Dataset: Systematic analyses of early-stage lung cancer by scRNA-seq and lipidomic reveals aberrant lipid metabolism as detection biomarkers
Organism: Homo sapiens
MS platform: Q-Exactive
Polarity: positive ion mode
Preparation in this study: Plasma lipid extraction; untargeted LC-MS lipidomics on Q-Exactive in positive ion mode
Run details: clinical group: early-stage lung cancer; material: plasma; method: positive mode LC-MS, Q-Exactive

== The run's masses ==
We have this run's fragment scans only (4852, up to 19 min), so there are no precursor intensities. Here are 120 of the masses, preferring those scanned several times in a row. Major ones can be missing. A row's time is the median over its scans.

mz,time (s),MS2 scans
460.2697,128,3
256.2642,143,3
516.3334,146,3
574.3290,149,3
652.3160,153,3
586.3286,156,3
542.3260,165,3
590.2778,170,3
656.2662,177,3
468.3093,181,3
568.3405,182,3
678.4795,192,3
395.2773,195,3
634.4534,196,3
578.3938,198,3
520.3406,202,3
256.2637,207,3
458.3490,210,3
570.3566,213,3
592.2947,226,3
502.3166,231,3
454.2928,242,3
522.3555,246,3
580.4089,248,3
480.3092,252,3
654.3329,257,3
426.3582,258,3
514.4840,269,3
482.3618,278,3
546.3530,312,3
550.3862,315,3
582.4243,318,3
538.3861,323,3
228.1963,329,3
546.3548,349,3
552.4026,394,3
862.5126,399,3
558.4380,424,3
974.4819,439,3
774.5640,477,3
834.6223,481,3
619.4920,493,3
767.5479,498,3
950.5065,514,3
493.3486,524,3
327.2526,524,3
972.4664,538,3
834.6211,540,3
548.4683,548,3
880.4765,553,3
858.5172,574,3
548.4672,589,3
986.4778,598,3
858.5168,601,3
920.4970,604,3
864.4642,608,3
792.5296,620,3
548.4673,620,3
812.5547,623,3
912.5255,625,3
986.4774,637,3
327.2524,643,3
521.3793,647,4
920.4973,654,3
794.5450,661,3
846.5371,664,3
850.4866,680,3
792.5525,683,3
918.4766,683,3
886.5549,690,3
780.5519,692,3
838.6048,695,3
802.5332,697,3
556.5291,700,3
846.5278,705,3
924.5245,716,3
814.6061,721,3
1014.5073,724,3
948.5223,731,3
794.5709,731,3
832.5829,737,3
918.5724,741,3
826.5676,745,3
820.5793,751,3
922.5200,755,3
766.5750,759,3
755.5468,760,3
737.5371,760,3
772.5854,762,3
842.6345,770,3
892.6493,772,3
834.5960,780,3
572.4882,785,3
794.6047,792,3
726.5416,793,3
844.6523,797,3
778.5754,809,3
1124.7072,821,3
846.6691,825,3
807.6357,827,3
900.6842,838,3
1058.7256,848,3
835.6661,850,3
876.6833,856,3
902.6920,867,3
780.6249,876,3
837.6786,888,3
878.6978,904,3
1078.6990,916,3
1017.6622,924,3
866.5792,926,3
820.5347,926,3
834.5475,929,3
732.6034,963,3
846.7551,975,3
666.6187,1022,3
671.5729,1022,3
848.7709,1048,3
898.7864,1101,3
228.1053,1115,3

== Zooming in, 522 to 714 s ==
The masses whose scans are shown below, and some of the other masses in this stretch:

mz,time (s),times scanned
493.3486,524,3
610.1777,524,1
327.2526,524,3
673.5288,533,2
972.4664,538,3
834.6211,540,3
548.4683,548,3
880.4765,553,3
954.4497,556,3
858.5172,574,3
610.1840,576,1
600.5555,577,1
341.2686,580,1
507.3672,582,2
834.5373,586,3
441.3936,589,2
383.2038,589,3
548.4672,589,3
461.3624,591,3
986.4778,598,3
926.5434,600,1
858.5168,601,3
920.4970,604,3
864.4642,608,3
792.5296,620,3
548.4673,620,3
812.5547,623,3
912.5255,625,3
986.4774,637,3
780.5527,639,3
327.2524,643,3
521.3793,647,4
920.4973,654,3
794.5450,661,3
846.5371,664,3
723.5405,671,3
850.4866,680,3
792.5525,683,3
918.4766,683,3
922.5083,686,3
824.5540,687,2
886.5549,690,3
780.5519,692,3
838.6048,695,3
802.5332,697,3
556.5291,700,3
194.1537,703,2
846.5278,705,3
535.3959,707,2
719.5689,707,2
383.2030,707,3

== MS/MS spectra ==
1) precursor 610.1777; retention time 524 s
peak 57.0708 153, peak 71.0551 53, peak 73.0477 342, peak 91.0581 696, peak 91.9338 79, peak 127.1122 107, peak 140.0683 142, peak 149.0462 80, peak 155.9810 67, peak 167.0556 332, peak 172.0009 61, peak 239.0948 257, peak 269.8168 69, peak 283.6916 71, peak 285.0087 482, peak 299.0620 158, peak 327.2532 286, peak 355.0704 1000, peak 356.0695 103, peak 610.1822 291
Reads as siloxane background ion.

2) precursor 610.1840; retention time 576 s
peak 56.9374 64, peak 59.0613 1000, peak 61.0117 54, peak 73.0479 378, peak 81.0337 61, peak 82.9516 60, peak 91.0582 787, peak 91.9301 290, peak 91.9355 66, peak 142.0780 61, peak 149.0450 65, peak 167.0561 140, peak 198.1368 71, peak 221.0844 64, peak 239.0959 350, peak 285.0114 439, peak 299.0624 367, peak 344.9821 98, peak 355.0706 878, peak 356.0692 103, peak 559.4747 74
Reads as siloxane background ion.

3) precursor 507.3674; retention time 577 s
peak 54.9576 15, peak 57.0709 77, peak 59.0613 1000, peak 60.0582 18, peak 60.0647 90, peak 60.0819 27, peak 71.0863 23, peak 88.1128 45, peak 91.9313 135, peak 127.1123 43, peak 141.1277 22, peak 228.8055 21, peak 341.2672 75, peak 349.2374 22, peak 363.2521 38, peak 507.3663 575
Ion formula probably C28H52NaO6+. Some main peaks are unassigned, so the spectrum may be mixed.

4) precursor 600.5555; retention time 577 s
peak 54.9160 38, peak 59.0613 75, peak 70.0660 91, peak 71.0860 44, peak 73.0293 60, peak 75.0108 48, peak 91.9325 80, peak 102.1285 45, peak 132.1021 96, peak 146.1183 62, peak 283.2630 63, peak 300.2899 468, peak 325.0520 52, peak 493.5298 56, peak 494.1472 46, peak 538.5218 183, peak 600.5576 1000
Ion formula probably C36H74NO5+.
Assigned peaks:
- 70.0660 C4H8N+
- 71.0860 C5H11+
- 73.0293 C3H5O2+
- 102.1285 C6H16N+
- 132.1021 C6H14NO2+
- 146.1183 C7H16NO2+
- 283.2630 C18H35O2+
- 300.2899 C18H38NO2+
- 538.5218 C34H68NO3+ (C2H6O2 lost)
- 600.5576 C36H74NO5+ (precursor)

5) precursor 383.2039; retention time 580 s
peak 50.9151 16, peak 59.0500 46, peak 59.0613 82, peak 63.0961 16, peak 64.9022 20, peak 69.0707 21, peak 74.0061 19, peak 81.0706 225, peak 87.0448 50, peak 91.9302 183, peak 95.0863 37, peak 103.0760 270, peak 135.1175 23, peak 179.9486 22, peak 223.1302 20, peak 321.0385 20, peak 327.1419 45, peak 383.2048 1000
Likely Tributyl citrate, CCCCOC(=O)CC(O)(CC(=O)OCCCC)C(=O)OCCCC (C18H32O7, [M+Na]+). This scan alone may not settle the call.
Ranked candidates for C18H32O7 [M+Na]+:
- Tributyl citrate, CCCCOC(=O)CC(O)(CC(=O)OCCCC)C(=O)OCCCC: 0.72
- other: 0.28
Assigned peaks:
- 59.0500 C3H7O+
- 69.0707 C5H9+
- 81.0706 C6H9+
- 87.0448 C4H7O2+
- 95.0863 C7H11+
- 103.0760 C5H11O2+ (piece *C(=O)OCCCC)
- 135.1175 C10H15+
- 223.1302 C11H20NaO3+ (C7H12O4 lost)
- 327.1419 C14H24NaO7+ (C4H8 lost)
- 383.2048 C18H32NaO7+ (precursor)

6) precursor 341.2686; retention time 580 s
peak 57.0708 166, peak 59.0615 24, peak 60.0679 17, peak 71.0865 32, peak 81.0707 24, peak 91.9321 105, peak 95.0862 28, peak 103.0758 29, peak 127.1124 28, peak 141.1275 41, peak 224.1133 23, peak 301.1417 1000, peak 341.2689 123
Composition C20H37O4+; not identified further. This scan alone may not settle the call. Some main peaks are unassigned, so the spectrum may be mixed.

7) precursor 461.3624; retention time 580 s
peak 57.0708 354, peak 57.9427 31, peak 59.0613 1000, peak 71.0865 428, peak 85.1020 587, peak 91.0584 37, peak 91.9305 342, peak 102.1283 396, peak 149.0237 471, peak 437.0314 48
Composition C29H49O4+; not identified further. This scan alone may not settle the call.
Assigned peaks:
- 57.0708 C4H9+
- 71.0865 C5H11+
- 85.1020 C6H13+
- 149.0237 C8H5O3+

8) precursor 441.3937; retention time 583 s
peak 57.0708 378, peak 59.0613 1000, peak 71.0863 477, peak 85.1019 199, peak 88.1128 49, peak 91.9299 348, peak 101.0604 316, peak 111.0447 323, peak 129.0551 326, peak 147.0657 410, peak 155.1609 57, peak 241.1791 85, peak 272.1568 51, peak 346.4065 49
Ion C27H53O4+, likely [M+H]+ of C27H52O4; structure open.
Ranked candidates for C27H52O4 [M+H]+:
- CCCCCCCCCCCCCOC(=O)CCCCC(=O)OCCCCCCCC (in silico): 0.14
- other: 0.86
Assigned peaks:
- 57.0708 C4H9+
- 71.0863 C5H11+
- 85.1019 C6H13+
- 101.0604 C5H9O2+
- 111.0447 C6H7O2+
- 129.0551 C6H9O3+
- 147.0657 C6H11O4+

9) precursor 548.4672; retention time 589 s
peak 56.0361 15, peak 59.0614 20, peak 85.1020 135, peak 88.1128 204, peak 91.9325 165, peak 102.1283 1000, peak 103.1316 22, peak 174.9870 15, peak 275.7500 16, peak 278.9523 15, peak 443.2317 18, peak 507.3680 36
Small ions: 102.1283 C6H16N+, 88.1128 C5H14N+, 85.1020 C6H13+. Ranked ion formulas (unconfirmed): C34H62NO4+, score 0.64.

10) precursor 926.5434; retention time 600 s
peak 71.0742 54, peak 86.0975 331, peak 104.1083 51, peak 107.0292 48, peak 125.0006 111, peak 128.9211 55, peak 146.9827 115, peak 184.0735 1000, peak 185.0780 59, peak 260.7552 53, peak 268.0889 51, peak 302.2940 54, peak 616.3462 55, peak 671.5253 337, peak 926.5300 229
Small ions: 104.1083 C5H14NO+, 86.0975 C5H12N+.

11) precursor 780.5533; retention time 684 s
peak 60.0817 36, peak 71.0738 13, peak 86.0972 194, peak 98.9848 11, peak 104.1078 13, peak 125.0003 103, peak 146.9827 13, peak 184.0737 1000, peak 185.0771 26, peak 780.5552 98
[M+H]+ of PC 36:5, C44H78NO8P (rule-based lipid annotation).
Assigned peaks:
- 86.0972 C5H12N+
- 125.0003 C2H6O4P+
- 780.5552 C44H79NO8P+ (precursor)

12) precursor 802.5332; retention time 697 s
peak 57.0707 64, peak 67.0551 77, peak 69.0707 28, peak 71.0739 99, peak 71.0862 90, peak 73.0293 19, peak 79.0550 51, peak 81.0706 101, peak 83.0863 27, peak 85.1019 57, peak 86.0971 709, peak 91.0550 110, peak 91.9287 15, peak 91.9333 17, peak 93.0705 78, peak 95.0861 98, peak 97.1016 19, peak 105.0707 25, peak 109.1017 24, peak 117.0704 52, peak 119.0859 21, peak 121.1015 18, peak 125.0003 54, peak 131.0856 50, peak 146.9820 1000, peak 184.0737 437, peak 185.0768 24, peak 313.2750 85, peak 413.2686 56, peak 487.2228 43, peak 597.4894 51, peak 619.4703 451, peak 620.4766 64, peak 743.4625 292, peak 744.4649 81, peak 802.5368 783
This mass peaks at the same time as that of scan 11, and the two masses fit one molecule, C44H78NO8P, as [M+H]+ there and [M+Na]+ here. [M+Na]+ of PC 36:5, C44H78NO8P.
Assigned peaks:
- 57.0707 C4H9+
- 67.0551 C5H7+
- 71.0862 C5H11+
- 79.0550 C6H7+
- 81.0706 C6H9+
- 85.1019 C6H13+
- 86.0971 C5H12N+
- 91.0550 C7H7+
- 93.0705 C7H9+
- 95.0861 C7H11+
- 117.0704 C9H9+
- 131.0856 C10H11+
- 146.9820 C2H5NaO4P+
- 313.2750 C19H37O3+
- 487.2228 C25H37NaO6P+
- 743.4625 C41H69NaO8P+ (C3H9N lost)
- 802.5368 C44H78NNaO8P+ (precursor)

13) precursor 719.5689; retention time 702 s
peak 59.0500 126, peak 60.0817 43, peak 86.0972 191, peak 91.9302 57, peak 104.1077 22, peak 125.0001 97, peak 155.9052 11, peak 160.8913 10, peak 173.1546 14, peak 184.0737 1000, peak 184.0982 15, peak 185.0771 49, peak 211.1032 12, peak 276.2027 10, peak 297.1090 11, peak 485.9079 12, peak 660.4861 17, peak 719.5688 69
Ion C39H80N2O7P+, likely [M+H]+ of C39H79N2O7P; structure open.
Assigned peaks:
- 59.0500 C3H7O+
- 60.0817 C3H10N+
- 86.0972 C5H12N+
- 125.0001 C2H6O4P+
- 719.5688 C39H80N2O7P+ (precursor)

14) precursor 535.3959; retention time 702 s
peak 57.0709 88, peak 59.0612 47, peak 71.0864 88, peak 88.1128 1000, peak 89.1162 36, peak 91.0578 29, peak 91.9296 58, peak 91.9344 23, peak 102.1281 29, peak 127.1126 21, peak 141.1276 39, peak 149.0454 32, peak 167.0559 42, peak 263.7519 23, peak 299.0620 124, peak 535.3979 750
Composition C30H56NaO6+; not identified further. This scan alone may not settle the call. Some main peaks are unassigned, so the spectrum may be mixed.

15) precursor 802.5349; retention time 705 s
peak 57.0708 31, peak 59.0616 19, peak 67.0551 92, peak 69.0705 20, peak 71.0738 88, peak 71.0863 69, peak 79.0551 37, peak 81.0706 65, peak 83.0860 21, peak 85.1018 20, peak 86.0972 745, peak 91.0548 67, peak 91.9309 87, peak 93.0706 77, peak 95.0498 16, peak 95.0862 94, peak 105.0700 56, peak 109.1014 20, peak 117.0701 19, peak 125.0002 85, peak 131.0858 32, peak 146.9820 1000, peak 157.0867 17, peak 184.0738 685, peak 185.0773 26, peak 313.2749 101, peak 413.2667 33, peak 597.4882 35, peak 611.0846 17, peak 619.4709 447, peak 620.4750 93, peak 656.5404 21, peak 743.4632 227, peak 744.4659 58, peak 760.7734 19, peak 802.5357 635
This mass peaks at the same time as that of scan 11, and the two masses fit one molecule, C44H78NO8P, as [M+H]+ there and [M+Na]+ here. Probably PC 36:5, C44H78NO8P, as [M+Na]+.
Assigned peaks:
- 67.0551 C5H7+
- 71.0863 C5H11+
- 81.0706 C6H9+
- 86.0972 C5H12N+
- 91.0548 C7H7+
- 93.0706 C7H9+
- 95.0862 C7H11+
- 105.0700 C8H9+
- 146.9820 C2H5NaO4P+
- 313.2749 C19H37O3+
- 743.4632 C41H69NaO8P+ (C3H9N lost)
- 802.5357 C44H78NNaO8P+ (precursor)

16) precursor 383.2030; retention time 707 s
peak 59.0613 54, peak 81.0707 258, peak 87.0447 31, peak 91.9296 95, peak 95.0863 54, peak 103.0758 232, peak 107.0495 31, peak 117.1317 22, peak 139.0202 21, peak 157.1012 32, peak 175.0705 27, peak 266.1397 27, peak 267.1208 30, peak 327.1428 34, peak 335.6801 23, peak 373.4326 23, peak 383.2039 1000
Tentatively Tributyl citrate, CCCCOC(=O)CC(O)(CC(=O)OCCCC)C(=O)OCCCC (C18H32O7, [M+Na]+). This scan alone may not settle the call.
Ranked candidates for C18H32O7 [M+Na]+:
- Tributyl citrate, CCCCOC(=O)CC(O)(CC(=O)OCCCC)C(=O)OCCCC: 0.62
- other: 0.38
Assigned peaks:
- 81.0707 C6H9+
- 87.0447 C4H7O2+
- 95.0863 C7H11+
- 103.0758 C5H11O2+
- 107.0495 C7H7O+
- 157.1012 C12H13+
- 267.1208 C12H20NaO5+ (C6H12O2 lost)
- 327.1428 C14H24NaO7+ (C4H8 lost)
- 383.2039 C18H32NaO7+ (precursor)

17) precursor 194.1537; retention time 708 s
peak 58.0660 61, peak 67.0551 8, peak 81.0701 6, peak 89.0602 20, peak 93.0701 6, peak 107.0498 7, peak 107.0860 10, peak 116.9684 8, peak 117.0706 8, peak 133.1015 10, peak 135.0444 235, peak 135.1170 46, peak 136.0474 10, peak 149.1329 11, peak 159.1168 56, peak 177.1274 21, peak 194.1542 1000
Ion C12H20NO+, likely [M+H]+ of C12H19NO; structure open.

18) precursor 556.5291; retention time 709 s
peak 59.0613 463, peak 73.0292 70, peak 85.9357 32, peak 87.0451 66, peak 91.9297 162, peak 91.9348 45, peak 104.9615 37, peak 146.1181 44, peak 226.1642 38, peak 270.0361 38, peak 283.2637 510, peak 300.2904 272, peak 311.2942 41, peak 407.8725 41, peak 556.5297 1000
Ion formula probably C34H70NO4+.
Assigned peaks:
- 73.0292 C3H5O2+
- 87.0451 C4H7O2+
- 146.1181 C7H16NO2+
- 283.2637 C18H35O2+
- 300.2904 C18H38NO2+
- 311.2942 C20H39O2+
- 556.5297 C34H70NO4+ (precursor)

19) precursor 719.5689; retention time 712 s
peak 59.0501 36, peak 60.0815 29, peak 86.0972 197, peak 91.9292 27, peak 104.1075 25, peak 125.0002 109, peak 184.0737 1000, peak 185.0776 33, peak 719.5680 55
Ion C39H80N2O7P+, likely [M+H]+ of C39H79N2O7P; structure open.
Assigned peaks:
- 86.0972 C5H12N+
- 125.0002 C2H6O4P+
- 719.5680 C39H80N2O7P+ (precursor)

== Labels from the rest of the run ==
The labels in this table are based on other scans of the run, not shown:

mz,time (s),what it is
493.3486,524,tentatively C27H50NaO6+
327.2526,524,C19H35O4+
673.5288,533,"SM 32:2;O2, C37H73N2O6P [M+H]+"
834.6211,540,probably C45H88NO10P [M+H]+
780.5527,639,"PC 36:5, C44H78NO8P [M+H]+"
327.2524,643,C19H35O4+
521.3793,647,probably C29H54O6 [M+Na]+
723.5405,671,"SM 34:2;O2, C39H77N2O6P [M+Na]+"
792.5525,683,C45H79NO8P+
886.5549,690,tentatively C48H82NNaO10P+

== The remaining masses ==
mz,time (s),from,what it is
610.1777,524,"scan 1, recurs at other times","probably a siloxane background ion (perhaps background, or a peak's tail)"
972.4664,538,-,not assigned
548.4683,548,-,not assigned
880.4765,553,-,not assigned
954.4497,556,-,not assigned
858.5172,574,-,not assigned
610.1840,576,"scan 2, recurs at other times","probably a siloxane background ion (perhaps background, or a peak's tail)"
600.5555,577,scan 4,tentatively C36H74NO5+
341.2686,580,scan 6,probably C20H37O4+ (the spectrum may be mixed)
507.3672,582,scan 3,tentatively C28H52NaO6+ (the spectrum may be mixed)
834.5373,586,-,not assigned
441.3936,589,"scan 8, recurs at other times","probably C27H52O4 [M+H]+ (perhaps background, or a peak's tail)"
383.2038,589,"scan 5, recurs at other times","likely Tributyl citrate, C18H32O7 [M+Na]+, usually a lab contaminant (perhaps background, or a peak's tail)"
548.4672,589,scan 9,not assigned
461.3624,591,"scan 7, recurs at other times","probably C29H49O4+ (perhaps background, or a peak's tail)"
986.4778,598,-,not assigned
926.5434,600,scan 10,not assigned
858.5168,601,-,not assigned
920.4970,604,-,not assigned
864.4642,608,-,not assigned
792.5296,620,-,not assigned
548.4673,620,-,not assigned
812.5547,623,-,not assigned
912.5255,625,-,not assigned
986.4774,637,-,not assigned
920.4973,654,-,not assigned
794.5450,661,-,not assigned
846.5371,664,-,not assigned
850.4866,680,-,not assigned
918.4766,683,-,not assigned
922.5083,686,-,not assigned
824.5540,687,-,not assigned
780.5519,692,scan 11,"PC 36:5, C44H78NO8P [M+H]+"
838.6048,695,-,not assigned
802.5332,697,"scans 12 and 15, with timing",probably [M+Na]+ of the molecule that gives 780.5519 (PC 36:5)
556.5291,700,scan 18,tentatively C34H70NO4+
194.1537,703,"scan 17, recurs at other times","probably C12H19NO [M+H]+ (perhaps background, or a peak's tail)"
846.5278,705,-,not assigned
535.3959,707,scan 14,probably C30H56NaO6+ (the spectrum may be mixed)
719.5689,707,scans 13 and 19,probably C39H79N2O7P [M+H]+
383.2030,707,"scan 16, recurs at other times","tentatively Tributyl citrate, C18H32O7 [M+Na]+, usually a lab contaminant (perhaps background, or a peak's tail)"

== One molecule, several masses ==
- At 692 s, 2 masses probably come from one molecule, PC 36:5 (C44H78NO8P): 780.5519 [M+H]+ and 802.5332 [M+Na]+.